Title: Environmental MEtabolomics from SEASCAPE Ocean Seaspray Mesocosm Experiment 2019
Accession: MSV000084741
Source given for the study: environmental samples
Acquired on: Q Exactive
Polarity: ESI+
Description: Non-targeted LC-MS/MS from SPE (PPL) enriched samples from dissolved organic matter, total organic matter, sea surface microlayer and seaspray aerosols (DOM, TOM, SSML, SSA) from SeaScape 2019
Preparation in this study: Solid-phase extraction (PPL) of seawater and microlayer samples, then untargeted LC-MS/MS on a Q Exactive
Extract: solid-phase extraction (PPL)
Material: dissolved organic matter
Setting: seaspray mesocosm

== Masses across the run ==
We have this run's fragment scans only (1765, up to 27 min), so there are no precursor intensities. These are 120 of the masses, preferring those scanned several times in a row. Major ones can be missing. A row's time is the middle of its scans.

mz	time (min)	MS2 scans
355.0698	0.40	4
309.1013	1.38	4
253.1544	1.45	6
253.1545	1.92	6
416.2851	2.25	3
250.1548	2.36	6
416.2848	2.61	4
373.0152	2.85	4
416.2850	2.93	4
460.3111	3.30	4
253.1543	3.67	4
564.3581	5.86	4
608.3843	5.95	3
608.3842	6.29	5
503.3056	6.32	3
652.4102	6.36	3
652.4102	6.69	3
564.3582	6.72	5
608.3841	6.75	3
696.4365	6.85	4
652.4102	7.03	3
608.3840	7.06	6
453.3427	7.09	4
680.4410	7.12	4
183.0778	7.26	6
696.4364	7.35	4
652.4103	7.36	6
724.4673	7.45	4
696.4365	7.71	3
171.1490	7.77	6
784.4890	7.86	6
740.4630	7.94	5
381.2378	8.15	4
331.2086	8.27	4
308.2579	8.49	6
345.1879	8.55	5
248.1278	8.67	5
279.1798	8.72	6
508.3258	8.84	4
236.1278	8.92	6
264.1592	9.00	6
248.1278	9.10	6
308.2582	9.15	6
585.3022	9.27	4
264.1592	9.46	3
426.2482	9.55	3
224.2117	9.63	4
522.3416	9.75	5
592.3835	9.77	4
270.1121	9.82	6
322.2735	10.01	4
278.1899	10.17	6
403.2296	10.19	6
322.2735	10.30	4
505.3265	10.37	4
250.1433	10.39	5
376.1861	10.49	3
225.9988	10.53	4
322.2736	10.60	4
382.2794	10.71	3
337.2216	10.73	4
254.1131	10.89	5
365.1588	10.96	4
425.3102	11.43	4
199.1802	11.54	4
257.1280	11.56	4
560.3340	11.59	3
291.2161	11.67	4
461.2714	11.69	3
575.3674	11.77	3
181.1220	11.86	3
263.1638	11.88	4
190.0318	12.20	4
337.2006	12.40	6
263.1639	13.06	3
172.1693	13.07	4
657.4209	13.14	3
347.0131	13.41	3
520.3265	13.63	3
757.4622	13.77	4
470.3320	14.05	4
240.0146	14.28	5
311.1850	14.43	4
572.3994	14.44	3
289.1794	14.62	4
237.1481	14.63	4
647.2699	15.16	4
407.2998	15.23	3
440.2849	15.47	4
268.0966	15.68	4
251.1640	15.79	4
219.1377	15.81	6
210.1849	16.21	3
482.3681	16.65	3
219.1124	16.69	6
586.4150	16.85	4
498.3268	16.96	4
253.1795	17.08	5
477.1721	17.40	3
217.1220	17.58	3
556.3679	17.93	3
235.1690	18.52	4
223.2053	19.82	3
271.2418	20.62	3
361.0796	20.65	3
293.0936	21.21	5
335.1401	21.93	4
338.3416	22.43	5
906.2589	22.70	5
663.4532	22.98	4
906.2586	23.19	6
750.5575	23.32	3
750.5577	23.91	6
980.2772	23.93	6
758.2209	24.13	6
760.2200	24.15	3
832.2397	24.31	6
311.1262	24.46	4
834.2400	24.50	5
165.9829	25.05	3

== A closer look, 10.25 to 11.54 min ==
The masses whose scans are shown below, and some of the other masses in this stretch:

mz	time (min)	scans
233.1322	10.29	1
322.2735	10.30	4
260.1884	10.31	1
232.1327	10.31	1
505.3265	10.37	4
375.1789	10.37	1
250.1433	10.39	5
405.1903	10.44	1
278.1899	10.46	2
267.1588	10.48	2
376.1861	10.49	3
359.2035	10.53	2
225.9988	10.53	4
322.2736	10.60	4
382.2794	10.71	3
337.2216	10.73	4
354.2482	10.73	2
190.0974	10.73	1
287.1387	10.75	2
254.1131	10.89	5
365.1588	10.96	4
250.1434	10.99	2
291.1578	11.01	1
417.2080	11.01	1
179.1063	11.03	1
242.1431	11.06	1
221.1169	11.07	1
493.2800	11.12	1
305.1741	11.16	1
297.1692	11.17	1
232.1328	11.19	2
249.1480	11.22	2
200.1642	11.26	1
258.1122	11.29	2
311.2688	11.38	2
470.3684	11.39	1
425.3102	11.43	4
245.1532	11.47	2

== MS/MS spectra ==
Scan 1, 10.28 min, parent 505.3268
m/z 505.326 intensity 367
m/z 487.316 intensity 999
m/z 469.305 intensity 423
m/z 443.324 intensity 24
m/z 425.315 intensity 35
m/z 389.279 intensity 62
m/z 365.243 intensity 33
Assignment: Ion C28H45N2O6+, likely [M+H]+ of C28H44N2O6; structure open.
Peak formulas, by exact mass:
m/z 505.326 precursor
m/z 487.316 C28H43N2O5+ loss of H2O
m/z 469.305 C28H41N2O4+ loss of 2 H2O
m/z 389.279 C23H37N2O3+ loss of C5H8O3

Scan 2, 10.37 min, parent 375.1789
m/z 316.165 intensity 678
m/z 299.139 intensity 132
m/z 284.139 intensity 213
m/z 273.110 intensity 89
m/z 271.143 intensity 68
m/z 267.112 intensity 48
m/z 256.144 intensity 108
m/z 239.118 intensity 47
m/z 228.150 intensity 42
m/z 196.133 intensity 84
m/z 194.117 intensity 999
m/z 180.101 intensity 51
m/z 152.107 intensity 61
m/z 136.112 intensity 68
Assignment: Small ions: 152.107 C9H14NO+, 136.112 C9H14N+. No confident formula. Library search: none.

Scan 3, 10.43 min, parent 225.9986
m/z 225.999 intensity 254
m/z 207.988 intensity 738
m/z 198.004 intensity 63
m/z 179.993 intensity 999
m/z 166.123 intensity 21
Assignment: Likely 2-(1,3-benzothiazol-2-ylsulfanyl)acetic acid, O=C(O)CSc1nc2ccccc2s1 (C9H7NO2S2, [M+H]+). Class: Benzothiazoles.
Peak formulas, by exact mass:
m/z 225.999 precursor
m/z 207.988 C9H6NOS2+ loss of H2O
m/z 198.004 C8H8NOS2+ loss of CO
m/z 179.993 C8H6NS2+ loss of CH2O2
Chance of each structure for C9H7NO2S2 [M+H]+:
2-(1,3-benzothiazol-2-ylsulfanyl)acetic acid, O=C(O)CSc1nc2ccccc2s1: 79%
not listed: 21%

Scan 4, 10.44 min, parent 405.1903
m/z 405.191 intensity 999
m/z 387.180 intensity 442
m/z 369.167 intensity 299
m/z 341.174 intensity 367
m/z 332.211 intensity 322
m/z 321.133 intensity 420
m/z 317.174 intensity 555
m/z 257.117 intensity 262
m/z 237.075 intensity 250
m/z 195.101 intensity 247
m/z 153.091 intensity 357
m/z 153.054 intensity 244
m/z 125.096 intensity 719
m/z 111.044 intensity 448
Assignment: Ion C22H29O7+, likely [M+H]+ of C22H28O7; structure open.
Peak formulas, by exact mass:
m/z 405.191 precursor
m/z 387.180 C22H27O6+ loss of H2O
m/z 341.174 C21H25O4+ loss of CH2O2 + H2O
m/z 321.133 C17H21O6+ loss of C5H8O
m/z 317.174 C19H25O4+ loss of C3H4O3
m/z 257.117 C16H17O3+ loss of C6H12O4
m/z 237.075 C12H13O5+ loss of C10H16O2
m/z 195.101 C11H15O3+
m/z 153.091 C9H13O2+
m/z 153.054 C8H9O3+
m/z 125.096 C8H13O+
m/z 111.044 C6H7O2+

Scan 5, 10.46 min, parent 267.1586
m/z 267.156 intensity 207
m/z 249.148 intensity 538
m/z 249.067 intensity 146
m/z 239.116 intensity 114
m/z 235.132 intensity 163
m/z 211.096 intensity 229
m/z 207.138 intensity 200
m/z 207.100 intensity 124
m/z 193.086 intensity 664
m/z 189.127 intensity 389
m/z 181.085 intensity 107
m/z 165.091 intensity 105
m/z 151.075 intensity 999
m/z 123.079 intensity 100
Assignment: Ion C15H23O4+, likely [M+H]+ of C15H22O4; structure open.
Peak formulas, by exact mass:
m/z 267.156 precursor
m/z 249.148 C15H21O3+ loss of H2O
m/z 235.132 C14H19O3+ loss of CH4O
m/z 211.096 C11H15O4+ loss of C4H8
m/z 207.138 C13H19O2+ loss of C2H4O2
m/z 193.086 C11H13O3+ loss of C4H10O
m/z 189.127 C13H17O+ loss of C2H6O3
m/z 181.085 C10H13O3+ loss of C5H10O
m/z 165.091 C10H13O2+ loss of C5H10O2
m/z 151.075 C9H11O2+ loss of C6H12O2
m/z 123.079 C8H11O+ loss of C7H12O3

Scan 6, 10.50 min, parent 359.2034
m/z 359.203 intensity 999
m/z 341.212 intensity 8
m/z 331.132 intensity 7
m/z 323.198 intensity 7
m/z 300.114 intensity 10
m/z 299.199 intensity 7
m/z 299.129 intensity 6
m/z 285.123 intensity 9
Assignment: Ion formula probably C16H32NaO7+. This ion alone may not settle the call.

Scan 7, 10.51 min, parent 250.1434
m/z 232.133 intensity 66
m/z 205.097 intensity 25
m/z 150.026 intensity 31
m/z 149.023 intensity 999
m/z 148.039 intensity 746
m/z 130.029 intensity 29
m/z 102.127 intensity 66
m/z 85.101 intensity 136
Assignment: Composition C14H20NO3+; not identified further. Class: Benzene and substituted derivatives.
Peak formulas, by exact mass:
m/z 232.133 C14H18NO2+ loss of H2O
m/z 149.023 C8H5O3+ loss of C6H15N
m/z 148.039 C8H6NO2+ loss of C6H14O
m/z 102.127 C6H16N+ loss of C8H4O3
m/z 85.101 C6H13+ loss of C8H7NO3

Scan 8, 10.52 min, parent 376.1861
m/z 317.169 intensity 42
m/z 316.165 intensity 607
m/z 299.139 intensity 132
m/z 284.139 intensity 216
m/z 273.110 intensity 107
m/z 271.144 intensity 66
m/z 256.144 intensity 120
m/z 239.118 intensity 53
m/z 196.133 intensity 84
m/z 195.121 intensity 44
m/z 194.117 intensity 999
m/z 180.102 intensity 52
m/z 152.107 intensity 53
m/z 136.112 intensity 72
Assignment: Composition C19H26N3O5+; not identified further.
Peak formulas, by exact mass:
m/z 316.165 C17H22N3O3+ loss of C2H4O2
m/z 299.139 C17H19N2O3+ loss of C2H7NO2
m/z 284.139 C16H18N3O2+ loss of C3H8O3
m/z 273.110 C14H15N3O3+•
m/z 271.144 C16H19N2O2+ loss of C3H7NO3
m/z 256.144 C15H18N3O+ loss of C4H8O4
m/z 239.118 C15H15N2O+ loss of C4H11NO4
m/z 196.133 C11H18NO2+ loss of C8H8N2O3
m/z 194.117 C11H16NO2+ loss of C8H10N2O3
m/z 180.102 C10H14NO2+ loss of C9H12N2O3
m/z 152.107 C9H14NO+
m/z 136.112 C9H14N+

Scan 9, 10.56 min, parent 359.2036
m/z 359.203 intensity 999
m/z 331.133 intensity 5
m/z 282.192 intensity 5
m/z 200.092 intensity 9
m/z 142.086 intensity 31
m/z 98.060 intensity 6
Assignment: Composition C16H32NaO7+; not identified further. This ion alone may not settle the call.

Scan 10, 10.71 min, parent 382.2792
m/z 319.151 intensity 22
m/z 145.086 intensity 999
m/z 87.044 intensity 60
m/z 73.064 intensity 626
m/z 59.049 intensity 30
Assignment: Ion C18H40NO7+, likely [M+NH4]+ of C18H36O7; structure open.
Peak formulas, by exact mass:
m/z 145.086 C7H13O3+
m/z 87.044 C4H7O2+
m/z 73.064 C4H9O+

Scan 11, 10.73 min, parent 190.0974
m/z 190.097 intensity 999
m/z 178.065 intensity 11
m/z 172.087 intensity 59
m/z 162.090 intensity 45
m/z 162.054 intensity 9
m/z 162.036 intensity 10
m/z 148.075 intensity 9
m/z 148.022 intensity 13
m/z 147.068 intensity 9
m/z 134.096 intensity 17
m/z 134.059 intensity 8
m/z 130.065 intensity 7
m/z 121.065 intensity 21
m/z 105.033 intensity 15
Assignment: Composition C10H12N3O+; not identified further.
Peak formulas, by exact mass:
m/z 190.097 precursor
m/z 172.087 C10H10N3+ loss of H2O
m/z 148.075 C9H10NO+ loss of CH2N2
m/z 147.068 C9H9NO+•
m/z 134.096 C9H12N+ loss of CN2O
m/z 134.059 C8H8NO+ loss of C2H4N2
m/z 130.065 C9H8N+ loss of CH4N2O
m/z 121.065 C8H9O+ loss of C2H3N3
m/z 105.033 C7H5O+ loss of C3H7N3

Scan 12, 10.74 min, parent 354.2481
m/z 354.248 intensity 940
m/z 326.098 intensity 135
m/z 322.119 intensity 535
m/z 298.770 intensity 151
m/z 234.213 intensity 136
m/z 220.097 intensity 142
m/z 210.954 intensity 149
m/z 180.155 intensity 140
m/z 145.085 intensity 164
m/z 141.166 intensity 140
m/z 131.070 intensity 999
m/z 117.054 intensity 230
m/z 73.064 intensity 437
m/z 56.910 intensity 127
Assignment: Composition C16H36NO7+; not identified further. This ion alone may not settle the call.
Peak formulas, by exact mass:
m/z 354.248 precursor
m/z 145.085 C7H13O3+
m/z 131.070 C6H11O3+
m/z 117.054 C5H9O3+
m/z 73.064 C4H9O+

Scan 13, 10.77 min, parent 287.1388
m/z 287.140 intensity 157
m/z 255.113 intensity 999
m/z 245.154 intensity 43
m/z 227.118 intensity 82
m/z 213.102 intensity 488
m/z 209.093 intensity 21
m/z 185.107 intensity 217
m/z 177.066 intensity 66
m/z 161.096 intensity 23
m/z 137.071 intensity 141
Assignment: Ion C16H19N2O3+, likely [M+H]+ of C16H18N2O3; structure open.
Peak formulas, by exact mass:
m/z 287.140 precursor
m/z 255.113 C15H15N2O2+ loss of CH4O
m/z 227.118 C14H15N2O+ loss of C2H4O2
m/z 213.102 C13H13N2O+ loss of C3H6O2
m/z 185.107 C12H13N2+ loss of C4H6O3
m/z 177.066 C9H9N2O2+ loss of C7H10O
m/z 137.071 C7H9N2O+ loss of C9H10O2

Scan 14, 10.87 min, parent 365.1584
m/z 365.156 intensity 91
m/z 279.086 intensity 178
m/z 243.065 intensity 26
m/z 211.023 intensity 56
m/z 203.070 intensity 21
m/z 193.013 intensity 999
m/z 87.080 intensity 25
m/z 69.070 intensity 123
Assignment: Ion formula probably C19H25O7+.
Peak formulas, by exact mass:
m/z 365.156 precursor
m/z 279.086 C14H15O6+ loss of C5H10O
m/z 211.023 C9H7O6+ loss of C10H18O
m/z 193.013 C9H5O5+ loss of C10H20O2
m/z 69.070 C5H9+

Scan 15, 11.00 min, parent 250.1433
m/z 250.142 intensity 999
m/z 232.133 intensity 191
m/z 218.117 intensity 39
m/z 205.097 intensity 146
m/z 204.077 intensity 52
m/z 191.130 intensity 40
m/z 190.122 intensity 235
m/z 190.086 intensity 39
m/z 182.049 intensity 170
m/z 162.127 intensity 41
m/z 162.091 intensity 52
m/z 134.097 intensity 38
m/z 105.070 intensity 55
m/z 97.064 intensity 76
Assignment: Composition C14H20NO3+; not identified further.
Peak formulas, by exact mass:
m/z 250.142 precursor
m/z 232.133 C14H18NO2+ loss of H2O
m/z 218.117 C13H16NO2+ loss of CH4O
m/z 191.130 C12H17NO+•
m/z 190.122 C12H16NO+ loss of C2H4O2
m/z 190.086 C11H12NO2+ loss of C3H8O
m/z 162.127 C11H16N+ loss of C3H4O3
m/z 162.091 C10H12NO+ loss of C4H8O2
m/z 134.097 C9H12N+ loss of C5H8O3
m/z 105.070 C8H9+ loss of C6H11NO3
m/z 97.064 C6H9O+ loss of C8H11NO2

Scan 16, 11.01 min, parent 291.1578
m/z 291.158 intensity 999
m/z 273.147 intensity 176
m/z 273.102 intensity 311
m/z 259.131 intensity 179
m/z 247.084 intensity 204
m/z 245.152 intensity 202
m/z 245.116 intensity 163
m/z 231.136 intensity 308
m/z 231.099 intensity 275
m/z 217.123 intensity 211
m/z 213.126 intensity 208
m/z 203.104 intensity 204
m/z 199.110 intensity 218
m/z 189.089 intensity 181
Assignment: Composition C17H23O4+; not identified further. This scan alone may not settle the call.

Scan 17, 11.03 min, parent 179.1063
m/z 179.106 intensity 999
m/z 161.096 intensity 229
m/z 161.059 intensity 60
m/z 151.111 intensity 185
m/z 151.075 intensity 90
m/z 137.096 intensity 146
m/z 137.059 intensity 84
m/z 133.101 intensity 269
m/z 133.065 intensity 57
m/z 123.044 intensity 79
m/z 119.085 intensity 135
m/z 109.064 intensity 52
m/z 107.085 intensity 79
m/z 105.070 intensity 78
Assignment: Composition C11H15O2+; not identified further.
Peak formulas, by exact mass:
m/z 179.106 precursor
m/z 161.096 C11H13O+ loss of H2O
m/z 151.111 C10H15O+ loss of CO
m/z 151.075 C9H11O2+ loss of C2H4
m/z 137.096 C9H13O+ loss of C2H2O
m/z 137.059 C8H9O2+ loss of C3H6
m/z 133.101 C10H13+ loss of CH2O2
m/z 133.065 C9H9O+ loss of C2H6O
m/z 123.044 C7H7O2+ loss of C4H8
m/z 119.085 C9H11+ loss of C2H4O2
m/z 109.064 C7H9O+ loss of C4H6O
m/z 107.085 C8H11+ loss of C3H4O2
m/z 105.070 C8H9+ loss of C3H6O2

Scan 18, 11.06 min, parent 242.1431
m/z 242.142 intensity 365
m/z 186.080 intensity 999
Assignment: [M+H]+ of C10H19N5S: Terbutryn, CCNc1nc(NC(C)(C)C)nc(SC)n1. Class: Triazines.
Peak formulas, by exact mass:
m/z 242.142 precursor
m/z 186.080 C6H12N5S+ from *Nc1nc(NCC)nc(SC)n1
Chance of each structure for C10H19N5S [M+H]+:
Terbutryn, CCNc1nc(NC(C)(C)C)nc(SC)n1: 94%
not listed: 6%

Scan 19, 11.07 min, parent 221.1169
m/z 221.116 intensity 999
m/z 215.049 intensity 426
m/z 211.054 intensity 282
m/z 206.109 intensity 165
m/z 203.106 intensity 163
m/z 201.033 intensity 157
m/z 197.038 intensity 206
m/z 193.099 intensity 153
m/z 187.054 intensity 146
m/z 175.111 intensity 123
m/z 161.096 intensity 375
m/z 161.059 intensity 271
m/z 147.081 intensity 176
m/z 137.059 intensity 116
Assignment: Ion formula probably C13H17O3+.

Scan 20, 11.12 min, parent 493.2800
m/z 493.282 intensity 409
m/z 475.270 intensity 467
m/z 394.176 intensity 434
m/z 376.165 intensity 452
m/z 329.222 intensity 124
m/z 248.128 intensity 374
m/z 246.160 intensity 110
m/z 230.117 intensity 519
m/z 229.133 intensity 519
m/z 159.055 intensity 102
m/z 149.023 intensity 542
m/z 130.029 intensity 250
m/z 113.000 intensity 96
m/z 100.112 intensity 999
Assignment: Composition C28H37N4O4+; not identified further. Class: Benzene and substituted derivatives.
Peak formulas, by exact mass:
m/z 493.282 precursor
m/z 475.270 C28H35N4O3+ loss of H2O
m/z 394.176 C22H24N3O4+ loss of C6H13N
m/z 376.165 C22H22N3O3+ loss of C6H15NO
m/z 329.222 C20H29N2O2+ loss of C8H8N2O2
m/z 248.128 C14H18NO3+
m/z 246.160 C14H20N3O+
m/z 230.117 C14H16NO2+
m/z 229.133 C14H17N2O+
m/z 159.055 C9H7N2O+
m/z 149.023 C8H5O3+
m/z 100.112 C6H14N+

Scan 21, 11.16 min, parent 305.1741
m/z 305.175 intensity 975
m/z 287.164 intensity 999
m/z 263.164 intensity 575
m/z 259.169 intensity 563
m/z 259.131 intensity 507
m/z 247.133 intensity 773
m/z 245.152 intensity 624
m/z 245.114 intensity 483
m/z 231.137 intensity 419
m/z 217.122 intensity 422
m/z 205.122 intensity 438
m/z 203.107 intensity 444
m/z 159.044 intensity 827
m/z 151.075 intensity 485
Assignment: Composition C18H25O4+; not identified further.
Peak formulas, by exact mass:
m/z 305.175 precursor
m/z 287.164 C18H23O3+ loss of H2O
m/z 263.164 C16H23O3+ loss of C2H2O
m/z 259.169 C17H23O2+ loss of CH2O2
m/z 247.133 C15H19O3+ loss of C3H6O
m/z 231.137 C15H19O2+ loss of C3H6O2
m/z 217.122 C14H17O2+ loss of C4H8O2
m/z 205.122 C13H17O2+ loss of C5H8O2
m/z 203.107 C13H15O2+ loss of C5H10O2
m/z 159.044 C10H7O2+ loss of C8H18O2
m/z 151.075 C9H11O2+ loss of C9H14O2

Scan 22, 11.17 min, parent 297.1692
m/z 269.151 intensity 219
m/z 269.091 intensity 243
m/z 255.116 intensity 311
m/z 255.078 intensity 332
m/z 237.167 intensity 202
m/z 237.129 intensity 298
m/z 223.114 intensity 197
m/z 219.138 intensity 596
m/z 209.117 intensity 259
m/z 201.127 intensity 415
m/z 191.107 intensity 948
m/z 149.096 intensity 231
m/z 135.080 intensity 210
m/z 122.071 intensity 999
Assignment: Ion formula probably C16H25O5+.
Peak formulas, by exact mass:
m/z 219.138 C14H19O2+ loss of C2H6O3
m/z 209.117 C12H17O3+ loss of C4H8O2
m/z 201.127 C14H17O+
m/z 191.107 C12H15O2+ loss of C4H10O3
m/z 149.096 C10H13O+ loss of C6H12O4
m/z 135.080 C9H11O+ loss of C7H14O4

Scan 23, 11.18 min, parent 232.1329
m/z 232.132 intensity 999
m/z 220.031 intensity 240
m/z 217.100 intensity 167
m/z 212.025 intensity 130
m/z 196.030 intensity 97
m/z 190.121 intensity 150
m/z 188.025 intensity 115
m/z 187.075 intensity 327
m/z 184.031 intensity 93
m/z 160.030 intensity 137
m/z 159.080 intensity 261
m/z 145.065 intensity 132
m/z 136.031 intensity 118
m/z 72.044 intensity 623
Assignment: Composition C14H18NO2+; not identified further.
Peak formulas, by exact mass:
m/z 232.132 precursor
m/z 190.121 C12H16NO+ loss of C2H2O
m/z 187.075 C12H11O2+ loss of C2H7N
m/z 159.080 C11H11O+ loss of C3H7NO
m/z 145.065 C10H9O+ loss of C4H9NO
m/z 72.044 C3H6NO+ loss of C11H12O

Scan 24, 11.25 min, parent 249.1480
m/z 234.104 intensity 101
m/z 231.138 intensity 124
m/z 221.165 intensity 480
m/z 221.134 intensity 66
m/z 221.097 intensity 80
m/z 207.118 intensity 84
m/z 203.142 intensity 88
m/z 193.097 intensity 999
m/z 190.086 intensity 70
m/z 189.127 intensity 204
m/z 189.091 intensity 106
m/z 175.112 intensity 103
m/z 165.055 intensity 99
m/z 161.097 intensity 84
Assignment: Ion C15H21O3+, likely [M+H]+ of C15H20O3; structure open.

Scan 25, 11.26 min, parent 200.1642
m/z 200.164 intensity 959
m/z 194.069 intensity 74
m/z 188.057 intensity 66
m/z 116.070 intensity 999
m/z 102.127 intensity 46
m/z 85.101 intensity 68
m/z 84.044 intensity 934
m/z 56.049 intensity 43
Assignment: Ion C11H22NO2+, likely [M+H]+ of C11H21NO2; structure open.
Peak formulas, by exact mass:
m/z 200.164 precursor
m/z 116.070 C5H10NO2+ loss of C6H12
m/z 102.127 C6H16N+ loss of C5H6O2
m/z 85.101 C6H13+ loss of C5H9NO2
m/z 84.044 C4H6NO+ loss of C7H16O
m/z 56.049 C3H6N+ loss of C8H16O2

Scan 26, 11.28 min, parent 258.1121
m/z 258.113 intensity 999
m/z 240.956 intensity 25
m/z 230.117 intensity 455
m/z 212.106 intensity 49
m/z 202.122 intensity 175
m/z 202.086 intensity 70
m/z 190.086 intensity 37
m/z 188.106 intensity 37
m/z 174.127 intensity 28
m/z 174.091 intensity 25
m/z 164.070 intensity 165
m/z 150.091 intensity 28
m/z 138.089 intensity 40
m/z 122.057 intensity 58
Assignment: Ion C15H16NO3+, likely [M+H]+ of C15H15NO3; structure open.
Peak formulas, by exact mass:
m/z 258.113 precursor
m/z 230.117 C14H16NO2+ loss of CO
m/z 212.106 C14H14NO+ loss of CH2O2
m/z 202.122 C13H16NO+ loss of C2O2
m/z 202.086 C12H12NO2+ loss of C3H4O
m/z 190.086 C11H12NO2+ loss of C4H4O
m/z 188.106 C12H14NO+ loss of C3H2O2
m/z 174.127 C12H16N+ loss of C3O3
m/z 174.091 C11H12NO+ loss of C4H4O2
m/z 164.070 C9H10NO2+ loss of C6H6O
m/z 150.091 C9H12NO+ loss of C6H4O2

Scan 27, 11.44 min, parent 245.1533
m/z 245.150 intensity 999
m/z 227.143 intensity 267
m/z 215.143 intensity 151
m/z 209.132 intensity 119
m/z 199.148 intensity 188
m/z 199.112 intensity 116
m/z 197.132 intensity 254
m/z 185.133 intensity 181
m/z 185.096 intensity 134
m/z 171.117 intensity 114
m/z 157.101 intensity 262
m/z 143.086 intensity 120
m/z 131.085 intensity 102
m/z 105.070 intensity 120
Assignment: Mass differences fit H2O to 227.143, CH2O to 215.143, CH2O2 to 199.148, C2H4O2 to 185.133. Tentative formulas, best first: C16H21O2+, score 0.96. If C16H21O2+: peaks explained: 227.143 C16H19O+, 215.143 C15H19O+, 209.132 C16H17+, 199.148 C15H19+, 199.112 C14H15O+, 197.132 C15H17+, 185.133 C14H17+, 185.096 C13H13O+, 171.117 C13H15+, 157.101 C12H13+, 143.086 C11H11+, 131.085 C10H11+, 105.070 C8H9+. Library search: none.

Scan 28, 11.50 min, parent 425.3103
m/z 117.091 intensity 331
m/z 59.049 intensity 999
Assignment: Likely PPG (7), CC(O)COC(C)COC(C)COC(C)COC(C)COC(C)COC(C)CO (C21H44O8, [M+H]+). Class: Organooxygen compounds.
Peak formulas, by exact mass:
m/z 117.091 C6H13O2+
m/z 59.049 C3H7O+
Chance of each structure for C21H44O8 [M+H]+:
PPG (7), CC(O)COC(C)COC(C)COC(C)COC(C)COC(C)COC(C)CO: 81%
not listed: 19%

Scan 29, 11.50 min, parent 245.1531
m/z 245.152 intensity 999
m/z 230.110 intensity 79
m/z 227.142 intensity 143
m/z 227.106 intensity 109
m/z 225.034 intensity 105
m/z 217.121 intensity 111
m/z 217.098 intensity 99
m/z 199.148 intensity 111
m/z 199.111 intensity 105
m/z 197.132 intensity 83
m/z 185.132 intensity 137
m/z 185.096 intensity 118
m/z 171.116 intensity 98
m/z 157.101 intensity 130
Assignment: Composition C16H21O2+; not identified further.
Peak formulas, by exact mass:
m/z 245.152 precursor
m/z 227.142 C16H19O+ loss of H2O
m/z 199.148 C15H19+ loss of CH2O2
m/z 199.111 C14H15O+ loss of C2H6O
m/z 197.132 C15H17+ loss of CH4O2
m/z 185.132 C14H17+ loss of C2H4O2
m/z 185.096 C13H13O+ loss of C3H8O
m/z 171.116 C13H15+ loss of C3H6O2
m/z 157.101 C12H13+ loss of C4H8O2

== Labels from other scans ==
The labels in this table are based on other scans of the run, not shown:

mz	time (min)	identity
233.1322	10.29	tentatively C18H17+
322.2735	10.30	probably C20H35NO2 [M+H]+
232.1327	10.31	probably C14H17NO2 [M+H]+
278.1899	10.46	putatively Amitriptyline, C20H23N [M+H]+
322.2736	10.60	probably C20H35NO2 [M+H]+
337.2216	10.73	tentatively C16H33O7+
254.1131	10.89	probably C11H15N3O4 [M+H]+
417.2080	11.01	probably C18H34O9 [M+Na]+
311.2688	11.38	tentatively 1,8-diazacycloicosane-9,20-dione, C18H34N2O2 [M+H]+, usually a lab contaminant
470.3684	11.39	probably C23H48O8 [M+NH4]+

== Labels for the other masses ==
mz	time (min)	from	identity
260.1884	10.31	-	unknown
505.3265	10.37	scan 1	probably C28H44N2O6 [M+H]+
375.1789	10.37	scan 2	unknown
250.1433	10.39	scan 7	C14H20NO3+
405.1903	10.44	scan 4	probably C22H28O7 [M+H]+
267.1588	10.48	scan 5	probably C15H22O4 [M+H]+
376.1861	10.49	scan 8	C19H26N3O5+
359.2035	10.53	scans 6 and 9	tentatively C16H32NaO7+
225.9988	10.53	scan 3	likely 2-(1,3-benzothiazol-2-ylsulfanyl)acetic acid, C9H7NO2S2 [M+H]+, usually a lab contaminant
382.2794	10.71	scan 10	probably C18H36O7 [M+NH4]+
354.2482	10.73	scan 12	probably C16H36NO7+
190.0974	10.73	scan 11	C10H12N3O+
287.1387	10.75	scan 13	probably C16H18N2O3 [M+H]+
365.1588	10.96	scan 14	tentatively C19H25O7+
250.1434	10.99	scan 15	C14H20NO3+
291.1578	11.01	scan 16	probably C17H23O4+
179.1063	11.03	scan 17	C11H15O2+
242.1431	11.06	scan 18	Terbutryn, C10H19N5S [M+H]+
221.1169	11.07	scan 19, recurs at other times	tentatively C13H17O3+ (perhaps background, or a peak's tail)
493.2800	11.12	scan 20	C28H37N4O4+
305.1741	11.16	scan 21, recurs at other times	C18H25O4+ (perhaps background, or a peak's tail)
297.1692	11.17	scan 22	tentatively C16H25O5+
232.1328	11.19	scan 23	C14H18NO2+
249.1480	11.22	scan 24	probably C15H20O3 [M+H]+
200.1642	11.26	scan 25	probably C11H21NO2 [M+H]+
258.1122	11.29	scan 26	probably C15H15NO3 [M+H]+
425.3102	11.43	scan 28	likely PPG (7), C21H44O8 [M+H]+, usually a lab contaminant
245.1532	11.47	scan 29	C16H21O2+